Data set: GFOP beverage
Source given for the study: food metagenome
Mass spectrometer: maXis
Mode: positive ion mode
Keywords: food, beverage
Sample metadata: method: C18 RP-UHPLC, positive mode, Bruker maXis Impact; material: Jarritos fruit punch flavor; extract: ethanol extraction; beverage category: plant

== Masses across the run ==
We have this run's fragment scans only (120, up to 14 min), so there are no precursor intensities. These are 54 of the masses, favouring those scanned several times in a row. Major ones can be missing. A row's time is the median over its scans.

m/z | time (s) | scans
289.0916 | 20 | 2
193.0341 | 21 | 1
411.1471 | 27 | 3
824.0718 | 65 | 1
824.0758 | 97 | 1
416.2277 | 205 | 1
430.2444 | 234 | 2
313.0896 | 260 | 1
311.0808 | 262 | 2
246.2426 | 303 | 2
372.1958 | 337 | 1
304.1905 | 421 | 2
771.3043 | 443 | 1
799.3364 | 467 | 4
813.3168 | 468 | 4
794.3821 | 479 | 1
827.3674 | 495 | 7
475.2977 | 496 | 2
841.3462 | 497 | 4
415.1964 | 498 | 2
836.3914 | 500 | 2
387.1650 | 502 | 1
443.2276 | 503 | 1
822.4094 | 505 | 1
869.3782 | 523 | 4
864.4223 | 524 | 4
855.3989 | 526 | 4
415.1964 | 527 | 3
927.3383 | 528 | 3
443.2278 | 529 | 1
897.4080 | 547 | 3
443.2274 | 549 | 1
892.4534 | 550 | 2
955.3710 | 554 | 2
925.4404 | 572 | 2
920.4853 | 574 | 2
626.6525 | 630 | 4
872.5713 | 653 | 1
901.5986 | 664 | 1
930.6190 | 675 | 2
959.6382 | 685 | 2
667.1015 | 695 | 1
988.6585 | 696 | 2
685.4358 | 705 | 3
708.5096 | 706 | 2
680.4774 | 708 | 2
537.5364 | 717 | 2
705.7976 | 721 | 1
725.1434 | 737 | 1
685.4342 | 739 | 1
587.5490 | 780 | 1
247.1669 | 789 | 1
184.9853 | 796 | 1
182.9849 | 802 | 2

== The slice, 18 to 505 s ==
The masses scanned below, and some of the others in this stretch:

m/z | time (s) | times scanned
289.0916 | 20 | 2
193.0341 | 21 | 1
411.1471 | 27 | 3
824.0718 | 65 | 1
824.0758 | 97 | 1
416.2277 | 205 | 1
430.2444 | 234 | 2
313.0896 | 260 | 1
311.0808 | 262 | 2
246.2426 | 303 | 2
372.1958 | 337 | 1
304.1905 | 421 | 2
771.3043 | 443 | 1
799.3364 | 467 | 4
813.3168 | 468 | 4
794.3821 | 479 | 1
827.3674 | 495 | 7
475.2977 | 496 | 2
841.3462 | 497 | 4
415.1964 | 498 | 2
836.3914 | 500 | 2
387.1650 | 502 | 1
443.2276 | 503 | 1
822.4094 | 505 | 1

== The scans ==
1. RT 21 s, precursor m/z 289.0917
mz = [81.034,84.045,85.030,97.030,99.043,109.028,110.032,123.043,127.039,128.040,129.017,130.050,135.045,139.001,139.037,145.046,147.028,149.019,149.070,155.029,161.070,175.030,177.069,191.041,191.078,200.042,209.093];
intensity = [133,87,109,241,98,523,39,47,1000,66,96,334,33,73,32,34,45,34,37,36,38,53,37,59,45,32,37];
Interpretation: Composition C12H17O8+; not identified further.
Peak assignments:
  81.034 C5H5O+
  97.030 C5H5O2+
  99.043 C5H7O2+
  109.028 C6H5O2+
  123.043 C7H7O2+
  127.039 C6H7O3+
  129.017 C5H5O4+
  147.028 C5H7O5+

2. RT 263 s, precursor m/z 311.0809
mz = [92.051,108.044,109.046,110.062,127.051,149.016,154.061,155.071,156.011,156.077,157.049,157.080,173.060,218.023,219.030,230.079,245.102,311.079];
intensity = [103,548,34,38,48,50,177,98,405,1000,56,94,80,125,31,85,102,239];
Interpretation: Likely Sulfadimethoxine, COc1cc(NS(=O)(=O)c2ccc(N)cc2)nc(OC)n1 (C12H14N4O4S, [M+H]+). Class: Benzene and substituted derivatives.
Structure candidates for C12H14N4O4S [M+H]+, most likely first:
  Sulfadimethoxine, COc1cc(NS(=O)(=O)c2ccc(N)cc2)nc(OC)n1, p=78%
  sulphamoprine, COc1cc(OC)nc(NS(=O)(=O)c2ccc(N)cc2)n1, p=9%
  Sulfadoxine, COc1ncnc(NS(=O)(=O)c2ccc(N)cc2)c1OC, p=5%
  not listed, p=8%
Peak assignments:
  92.051 C6H6N+ (piece *c1ccc(N)cc1)
  108.044 C6H6NO+
  127.051 C5H7N2O2+
  149.016 C7H5N2S+
  154.061 C6H8N3O2+ (piece *Nc1cc(OC)nc(OC)n1)
  155.071 C8H11O3+
  156.011 C6H6NO2S+ (piece *S(=O)(=O)c1ccc(N)cc1)
  156.077 C6H10N3O2+ (piece *Nc1cc(OC)nc(OC)n1)
  218.023 C6H8N3O4S+ (piece *S(=O)(=O)Nc1cc(OC)nc(OC)n1)
  245.102 C12H13N4O2+
  311.079 C12H15N4O4S+ (precursor)

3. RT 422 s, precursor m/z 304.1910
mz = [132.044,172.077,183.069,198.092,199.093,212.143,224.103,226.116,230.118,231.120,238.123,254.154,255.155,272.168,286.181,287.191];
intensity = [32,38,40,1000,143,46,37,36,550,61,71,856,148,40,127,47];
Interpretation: Composition C18H26NO3+; not identified further.
Peak assignments:
  212.143 C15H18N+
  230.118 C14H16NO2+
  238.123 C16H16NO+
  254.154 C17H20NO+
  286.181 C18H24NO2+

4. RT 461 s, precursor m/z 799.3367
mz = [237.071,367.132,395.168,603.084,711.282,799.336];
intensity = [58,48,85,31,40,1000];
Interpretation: Tentatively CC(=O)OCC1OC(OC2(COC(C)=O)OC(COC(=O)C(C)C)C(OC(=O)C(C)C)C2OC(=O)C(C)C)C(O)C(OC(=O)C(C)C)C1OC(=O)C(C)C or a related isomer (C36H56O18, [M+Na]+). A better scan would help confirm this.

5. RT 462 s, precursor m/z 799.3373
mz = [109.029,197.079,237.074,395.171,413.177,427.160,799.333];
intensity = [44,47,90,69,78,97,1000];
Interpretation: Tentatively CC(=O)OCC1OC(OC2(COC(C)=O)OC(COC(=O)C(C)C)C(OC(=O)C(C)C)C2OC(=O)C(C)C)C(O)C(OC(=O)C(C)C)C1OC(=O)C(C)C or a related isomer (C36H56O18, [M+Na]+). A better scan would help confirm this.
Peak assignments:
  109.029 C6H5O2+
  237.074 C10H14NaO5+
  395.171 C20H27O8+
  799.333 C36H56NaO18+ (precursor)

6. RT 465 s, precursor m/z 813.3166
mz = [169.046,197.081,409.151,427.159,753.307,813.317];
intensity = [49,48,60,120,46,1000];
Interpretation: Tentatively Cellulose propionate, CCC(=O)OCC1OC(OC2C(COC(=O)CC)OC(OC(=O)CC)C(OC(=O)CC)C2OC(=O)CC)C(OC(=O)CC)C(OC(=O)CC)C1OC(=O)CC or a related isomer (C36H54O19, [M+Na]+). Class: Organooxygen compounds.
Peak assignments:
  169.046 C6H10NaO4+
  197.081 C10H13O4+
  409.151 C20H25O9+
  813.317 C36H54NaO19+ (precursor)

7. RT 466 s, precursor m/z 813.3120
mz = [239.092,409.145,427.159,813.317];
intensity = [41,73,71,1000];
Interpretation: Ion C36H54NaO19+, likely [M+Na]+ of C36H54O19; structure open. Class: Organooxygen compounds.
Structure candidates for C36H54O19 [M+Na]+, most likely first:
  Cellulose propionate, CCC(=O)OCC1OC(OC2C(COC(=O)CC)OC(OC(=O)CC)C(OC(=O)CC)C2OC(=O)CC)C(OC(=O)CC)C(OC(=O)CC)C1OC(=O)CC, p=47%
  CCC(=O)OCC1OC(OC2(COC(=O)CC)OC(COC(=O)CC)C(OC(=O)CC)C2OC(=O)CC)C(OC(=O)CC)C(OC(=O)CC)C1OC(=O)CC, p=9%
  CC(=O)OC1C(OC2(COC(=O)C(C)C)OC(COC(=O)C(C)C)C(OC(C)=O)C2OC(C)=O)OC(COC(=O)C(C)C)C(OC(=O)C(C)C)C1OC(C)=O, p=3%
  not listed, p=41%
Peak assignments:
  239.092 C12H15O5+
  813.317 C36H54NaO19+ (precursor)

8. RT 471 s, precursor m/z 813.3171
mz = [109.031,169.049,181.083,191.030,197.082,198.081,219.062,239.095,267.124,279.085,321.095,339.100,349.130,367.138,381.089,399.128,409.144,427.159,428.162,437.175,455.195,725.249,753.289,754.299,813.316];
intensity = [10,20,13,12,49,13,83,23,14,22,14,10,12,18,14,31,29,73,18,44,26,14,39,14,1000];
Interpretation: Ion C36H54NaO19+, likely [M+Na]+ of C36H54O19; structure open. Class: Organooxygen compounds.
Peak assignments:
  169.049 C8H9O4+
  181.083 C8H14NaO3+
  197.082 C10H13O4+
  219.062 C10H12NaO4+
  267.124 C14H19O5+
  349.130 C18H21O7+
  455.195 C22H31O10+
  753.289 C34H50NaO17+
  813.316 C36H54NaO19+ (precursor)

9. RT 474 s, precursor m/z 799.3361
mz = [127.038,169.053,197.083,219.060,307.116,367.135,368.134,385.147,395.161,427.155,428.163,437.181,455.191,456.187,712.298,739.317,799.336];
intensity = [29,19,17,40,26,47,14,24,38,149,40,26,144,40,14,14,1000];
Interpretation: Tentatively CC(=O)OCC1OC(OC2(COC(C)=O)OC(COC(=O)C(C)C)C(OC(=O)C(C)C)C2OC(=O)C(C)C)C(O)C(OC(=O)C(C)C)C1OC(=O)C(C)C or a related isomer (C36H56O18, [M+Na]+). Class: Organooxygen compounds.
Peak assignments:
  127.038 C6H7O3+
  799.336 C36H56NaO18+ (precursor)

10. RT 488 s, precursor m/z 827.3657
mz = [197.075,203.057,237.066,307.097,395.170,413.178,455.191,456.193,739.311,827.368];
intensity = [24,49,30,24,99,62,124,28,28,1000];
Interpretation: Ion formula probably C38H60NaO18+.
Structure candidates for C38H60O18 [M+Na]+, most likely first:
  CCCC(=O)OCC1OC(COC(=O)CCC)(OC2OC(CO)C(OC(=O)CCC)C(OC(=O)CCC)C2OC(=O)CCC)C(OC(C)=O)C1OC(=O)CCC, p=23%
  CC(=O)OCC1OC(OC2(CO)OC(COC(=O)C(C)C)C(OC(=O)C(C)C)C2OC(=O)C(C)C)C(OC(=O)C(C)C)C(OC(=O)C(C)C)C1OC(=O)C(C)C (in silico), p=7%
  not listed, p=70%
Peak assignments:
  307.097 C19H15O4+
  739.311 C34H52NaO16+
  827.368 C38H60NaO18+ (precursor)

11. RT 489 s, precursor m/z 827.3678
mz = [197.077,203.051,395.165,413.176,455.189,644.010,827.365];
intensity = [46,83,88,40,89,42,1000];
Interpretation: Ion C38H60NaO18+, likely [M+Na]+ of C38H60O18; structure open.
Structure candidates for C38H60O18 [M+Na]+, most likely first:
  CCCC(=O)OCC1OC(COC(=O)CCC)(OC2OC(CO)C(OC(=O)CCC)C(OC(=O)CCC)C2OC(=O)CCC)C(OC(C)=O)C1OC(=O)CCC, p=23%
  CC(=O)OCC1OC(OC2(CO)OC(COC(=O)C(C)C)C(OC(=O)C(C)C)C2OC(=O)C(C)C)C(OC(=O)C(C)C)C(OC(=O)C(C)C)C1OC(=O)C(C)C (in silico), p=7%
  not listed, p=70%
Peak assignments:
  197.077 C8H14NaO4+
  827.365 C38H60NaO18+ (precursor)

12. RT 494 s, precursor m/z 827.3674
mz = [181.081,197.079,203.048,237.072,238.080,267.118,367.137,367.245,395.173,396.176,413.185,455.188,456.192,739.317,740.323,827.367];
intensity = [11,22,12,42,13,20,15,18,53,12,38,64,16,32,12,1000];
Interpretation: Ion C38H60NaO18+, likely [M+Na]+ of C38H60O18; structure open. Class: Organooxygen compounds.
Structure candidates for C38H60O18 [M+Na]+, most likely first:
  CCCC(=O)OCC1OC(COC(=O)CCC)(OC2OC(CO)C(OC(=O)CCC)C(OC(=O)CCC)C2OC(=O)CCC)C(OC(C)=O)C1OC(=O)CCC, p=11%
  CC(=O)OCC1(OC2OC(CO)C(OC(=O)C(C)C)C(OC(=O)C(C)C)C2OC(=O)C(C)C)OC(COC(=O)C(C)C)C(OC(=O)C(C)C)C1OC(=O)C(C)C (in silico), p=7%
  CC(=O)OCC1OC(OC2(CO)OC(COC(=O)C(C)C)C(OC(=O)C(C)C)C2OC(=O)C(C)C)C(OC(=O)C(C)C)C(OC(=O)C(C)C)C1OC(=O)C(C)C (in silico), p=4%
  CC(=O)OC1C(OC(=O)C(C)C)C(COC(=O)C(C)C)OC(OC2(COC(=O)C(C)C)OC(CO)C(OC(=O)C(C)C)C2OC(=O)C(C)C)C1OC(=O)C(C)C (in silico), p=3%
  CC(=O)OC1C(OC(=O)C(C)C)C(COC(=O)C(C)C)OC1(COC(=O)C(C)C)OC1OC(CO)C(OC(=O)C(C)C)C(OC(=O)C(C)C)C1OC(=O)C(C)C (in silico), p=3%
  not listed, p=72%
Peak assignments:
  197.079 C8H14NaO4+
  237.072 C10H14NaO5+
  267.118 C21H15+
  367.245 C19H36NaO5+
  395.173 C20H27O8+
  827.367 C38H60NaO18+ (precursor)

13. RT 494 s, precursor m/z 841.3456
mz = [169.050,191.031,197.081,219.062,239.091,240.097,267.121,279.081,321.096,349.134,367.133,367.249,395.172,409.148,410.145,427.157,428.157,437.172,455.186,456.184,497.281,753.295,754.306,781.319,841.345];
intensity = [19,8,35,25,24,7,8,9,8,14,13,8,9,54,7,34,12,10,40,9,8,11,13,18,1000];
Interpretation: Ion C38H58NaO19+, likely [M+Na]+ of C38H58O19; structure open. Class: Organooxygen compounds.
Peak assignments:
  169.050 C8H9O4+
  191.031 C8H8NaO4+
  197.081 C10H13O4+
  219.062 C10H12NaO4+
  239.091 C12H15O5+
  279.081 C21H11O+
  349.134 C11H25O12+
  367.249 C21H35O5+
  395.172 C20H27O8+
  410.145 C16H26O12+•
  841.345 C38H58NaO19+ (precursor)

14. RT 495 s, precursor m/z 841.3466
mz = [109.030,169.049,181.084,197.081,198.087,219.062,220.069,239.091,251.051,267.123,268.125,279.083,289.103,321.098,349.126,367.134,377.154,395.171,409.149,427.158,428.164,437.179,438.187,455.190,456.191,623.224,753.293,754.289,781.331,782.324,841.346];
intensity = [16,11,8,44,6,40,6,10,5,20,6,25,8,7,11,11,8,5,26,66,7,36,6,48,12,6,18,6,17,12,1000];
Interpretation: Ion C38H58NaO19+, likely [M+Na]+ of C38H58O19; structure open. Class: Organooxygen compounds.
Peak assignments:
  169.049 C8H9O4+
  181.084 C8H14NaO3+
  197.081 C10H13O4+
  219.062 C10H12NaO4+
  239.091 C12H15O5+
  251.051 C10H12NaO6+
  267.123 C14H19O5+
  279.083 C12H16NaO6+
  321.098 C16H17O7+
  395.171 C20H27O8+
  781.331 C38H53O17+
  841.346 C38H58NaO19+ (precursor)

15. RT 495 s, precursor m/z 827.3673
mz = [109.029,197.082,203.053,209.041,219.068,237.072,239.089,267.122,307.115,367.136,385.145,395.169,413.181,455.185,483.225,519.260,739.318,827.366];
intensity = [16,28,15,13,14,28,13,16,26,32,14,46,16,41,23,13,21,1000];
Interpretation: Ion C38H60NaO18+, likely [M+Na]+ of C38H60O18; structure open. A better scan would help confirm this.
Structure candidates for C38H60O18 [M+Na]+, most likely first:
  CCCC(=O)OCC1OC(COC(=O)CCC)(OC2OC(CO)C(OC(=O)CCC)C(OC(=O)CCC)C2OC(=O)CCC)C(OC(C)=O)C1OC(=O)CCC, p=9%
  CC(=O)OCC1(OC2OC(CO)C(OC(=O)C(C)C)C(OC(=O)C(C)C)C2OC(=O)C(C)C)OC(COC(=O)C(C)C)C(OC(=O)C(C)C)C1OC(=O)C(C)C (in silico), p=5%
  CC(=O)OCC1OC(OC2(CO)OC(COC(=O)C(C)C)C(OC(=O)C(C)C)C2OC(=O)C(C)C)C(OC(=O)C(C)C)C(OC(=O)C(C)C)C1OC(=O)C(C)C (in silico), p=3%
  not listed, p=83%
Peak assignments:
  109.029 C6H5O2+
  197.082 C10H13O4+
  203.053 C6H12NaO6+
  209.041 C8H10NaO5+
  237.072 C10H14NaO5+
  239.089 C10H16NaO5+
  307.115 C14H20NaO6+
  483.225 C24H35O10+
  827.366 C38H60NaO18+ (precursor)

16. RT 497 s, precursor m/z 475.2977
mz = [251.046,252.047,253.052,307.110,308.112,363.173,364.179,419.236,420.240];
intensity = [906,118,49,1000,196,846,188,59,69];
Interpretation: Ion C28H44O4P+, likely [M+H]+ of C28H43O4P; structure open. Class: Organic phosphoric acids and derivatives.
Peak assignments:
  251.046 C12H12O4P+
  307.110 C16H20O4P+
  363.173 C20H28O4P+
  364.179 C20H29O4P+•
  419.236 C24H36O4P+

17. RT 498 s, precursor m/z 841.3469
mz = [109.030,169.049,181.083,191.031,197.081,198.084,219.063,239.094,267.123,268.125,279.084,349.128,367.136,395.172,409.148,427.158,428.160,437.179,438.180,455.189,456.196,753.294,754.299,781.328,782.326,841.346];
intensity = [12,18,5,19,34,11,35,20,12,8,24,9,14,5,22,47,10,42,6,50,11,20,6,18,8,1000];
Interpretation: Ion C38H58NaO19+, likely [M+Na]+ of C38H58O19; structure open. Class: Organooxygen compounds.
Peak assignments:
  169.049 C8H9O4+
  181.083 C8H14NaO3+
  191.031 C8H8NaO4+
  197.081 C10H13O4+
  219.063 C10H12NaO4+
  267.123 C14H19O5+
  268.125 C21H16+•
  279.084 C12H16NaO6+
  395.172 C20H27O8+
  841.346 C38H58NaO19+ (precursor)

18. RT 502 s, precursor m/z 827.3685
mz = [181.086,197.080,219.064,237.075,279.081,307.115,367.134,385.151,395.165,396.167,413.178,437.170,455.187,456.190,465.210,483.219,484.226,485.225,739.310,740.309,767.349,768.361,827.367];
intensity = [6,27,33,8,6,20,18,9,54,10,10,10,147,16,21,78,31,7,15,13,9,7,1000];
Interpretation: Ion C38H60NaO18+, likely [M+Na]+ of C38H60O18; structure open. Class: Organooxygen compounds.
Structure candidates for C38H60O18 [M+Na]+, most likely first:
  CCCC(=O)OCC1OC(COC(=O)CCC)(OC2OC(CO)C(OC(=O)CCC)C(OC(=O)CCC)C2OC(=O)CCC)C(OC(C)=O)C1OC(=O)CCC, p=12%
  CC(=O)OCC1OC(OC2(CO)OC(COC(=O)C(C)C)C(OC(=O)C(C)C)C2OC(=O)C(C)C)C(OC(=O)C(C)C)C(OC(=O)C(C)C)C1OC(=O)C(C)C (in silico), p=3%
  not listed, p=85%
Peak assignments:
  181.086 C10H13O3+
  219.064 C10H12NaO4+
  279.081 C21H11O+
  307.115 C14H20NaO6+
  385.151 C18H25O9+
  455.187 C20H32NaO10+
  484.226 C22H37NaO10+•
  739.310 C34H52NaO16+
  827.367 C38H60NaO18+ (precursor)

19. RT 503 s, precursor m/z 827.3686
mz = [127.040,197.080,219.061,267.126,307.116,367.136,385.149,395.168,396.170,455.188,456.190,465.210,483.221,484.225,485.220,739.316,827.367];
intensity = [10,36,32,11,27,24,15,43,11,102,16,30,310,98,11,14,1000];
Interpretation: Ion C38H60NaO18+, likely [M+Na]+ of C38H60O18; structure open. Class: Organooxygen compounds.
Structure candidates for C38H60O18 [M+Na]+, most likely first:
  CCCC(=O)OCC1OC(COC(=O)CCC)(OC2OC(CO)C(OC(=O)CCC)C(OC(=O)CCC)C2OC(=O)CCC)C(OC(C)=O)C1OC(=O)CCC, p=12%
  CC(=O)OCC1OC(OC2(CO)OC(COC(=O)C(C)C)C(OC(=O)C(C)C)C2OC(=O)C(C)C)C(OC(=O)C(C)C)C(OC(=O)C(C)C)C1OC(=O)C(C)C (in silico), p=3%
  not listed, p=85%
Peak assignments:
  197.080 C10H13O4+
  219.061 C10H12NaO4+
  827.367 C38H60NaO18+ (precursor)

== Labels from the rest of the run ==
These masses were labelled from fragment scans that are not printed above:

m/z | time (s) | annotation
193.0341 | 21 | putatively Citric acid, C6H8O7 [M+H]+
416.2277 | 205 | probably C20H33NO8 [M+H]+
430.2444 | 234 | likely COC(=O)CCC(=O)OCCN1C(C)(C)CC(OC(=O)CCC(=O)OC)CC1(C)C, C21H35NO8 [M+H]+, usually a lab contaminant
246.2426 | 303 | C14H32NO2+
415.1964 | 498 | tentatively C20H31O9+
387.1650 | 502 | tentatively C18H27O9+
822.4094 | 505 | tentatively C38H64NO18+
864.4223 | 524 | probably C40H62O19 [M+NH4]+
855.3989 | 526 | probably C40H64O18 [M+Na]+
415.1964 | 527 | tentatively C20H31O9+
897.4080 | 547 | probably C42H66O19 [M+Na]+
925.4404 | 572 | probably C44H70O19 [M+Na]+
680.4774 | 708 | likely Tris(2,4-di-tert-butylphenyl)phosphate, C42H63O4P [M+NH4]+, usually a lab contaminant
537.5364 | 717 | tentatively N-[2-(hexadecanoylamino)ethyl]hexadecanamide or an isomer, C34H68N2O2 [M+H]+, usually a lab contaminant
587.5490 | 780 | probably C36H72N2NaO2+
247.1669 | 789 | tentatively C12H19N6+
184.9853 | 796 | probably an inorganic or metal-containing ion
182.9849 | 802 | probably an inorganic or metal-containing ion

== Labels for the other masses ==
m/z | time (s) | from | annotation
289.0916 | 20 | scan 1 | C12H17O8+
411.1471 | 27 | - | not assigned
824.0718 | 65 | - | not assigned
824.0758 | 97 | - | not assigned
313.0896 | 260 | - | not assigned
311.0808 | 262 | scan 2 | likely Sulfadimethoxine, C12H14N4O4S [M+H]+, often an added standard
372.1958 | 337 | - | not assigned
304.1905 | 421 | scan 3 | C18H26NO3+
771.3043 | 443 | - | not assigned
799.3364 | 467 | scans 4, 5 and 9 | tentatively CC(=O)OCC1OC(OC2(COC(C)=O)OC(COC(=O)C(C)C)C(OC(=O)C(C)C)C2OC(=O)C(C)C)C(O)C(OC(=O)C(C)C)C1OC(=O)C(C)C or an isomer, C36H56O18 [M+Na]+
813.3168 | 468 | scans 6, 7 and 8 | tentatively Cellulose propionate or an isomer, C36H54O19 [M+Na]+
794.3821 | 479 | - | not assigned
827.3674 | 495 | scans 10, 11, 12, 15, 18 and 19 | probably C38H60O18 [M+Na]+
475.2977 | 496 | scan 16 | probably C28H43O4P [M+H]+
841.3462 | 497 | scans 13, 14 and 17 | probably C38H58O19 [M+Na]+
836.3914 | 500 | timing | probably [M+NH4]+ of the molecule that gives 841.3462 (C38H58O19)
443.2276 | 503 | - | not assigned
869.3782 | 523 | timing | probably [M+Na]+ of the molecule that gives 864.4223 (C40H62O19)
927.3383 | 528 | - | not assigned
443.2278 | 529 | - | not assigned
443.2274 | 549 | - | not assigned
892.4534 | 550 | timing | probably [M+NH4]+ of the molecule that gives 897.4080 (C42H66O19)
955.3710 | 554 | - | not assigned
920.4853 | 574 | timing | probably [M+NH4]+ of the molecule that gives 925.4404 (C44H70O19)
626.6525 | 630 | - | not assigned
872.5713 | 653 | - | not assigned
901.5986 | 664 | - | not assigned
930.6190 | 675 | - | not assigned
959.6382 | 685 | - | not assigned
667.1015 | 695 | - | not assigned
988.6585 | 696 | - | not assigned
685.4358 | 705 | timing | probably [M+Na]+ of the molecule that gives 680.4774 (likely Tris(2,4-di-tert-butylphenyl)phosphate), usually a lab contaminant
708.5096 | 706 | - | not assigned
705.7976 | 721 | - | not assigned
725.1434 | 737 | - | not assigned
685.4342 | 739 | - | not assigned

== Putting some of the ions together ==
- At 497 s, 2 masses probably come from one molecule, C38H58O19: 841.3462 [M+Na]+ and 836.3914 [M+NH4]+.
- At 524 s, 2 masses probably come from one molecule, C40H62O19: 864.4223 [M+NH4]+ and 869.3782 [M+Na]+.
- At 547 s, 2 masses probably come from one molecule, C42H66O19: 897.4080 [M+Na]+ and 892.4534 [M+NH4]+.
- At 572 s, 2 masses probably come from one molecule, C44H70O19: 925.4404 [M+Na]+ and 920.4853 [M+NH4]+.
- At 708 s, 2 masses probably come from one molecule, likely Tris(2,4-di-tert-butylphenyl)phosphate (C42H63O4P), usually a lab contaminant: 680.4774 [M+NH4]+ and 685.4358 [M+Na]+.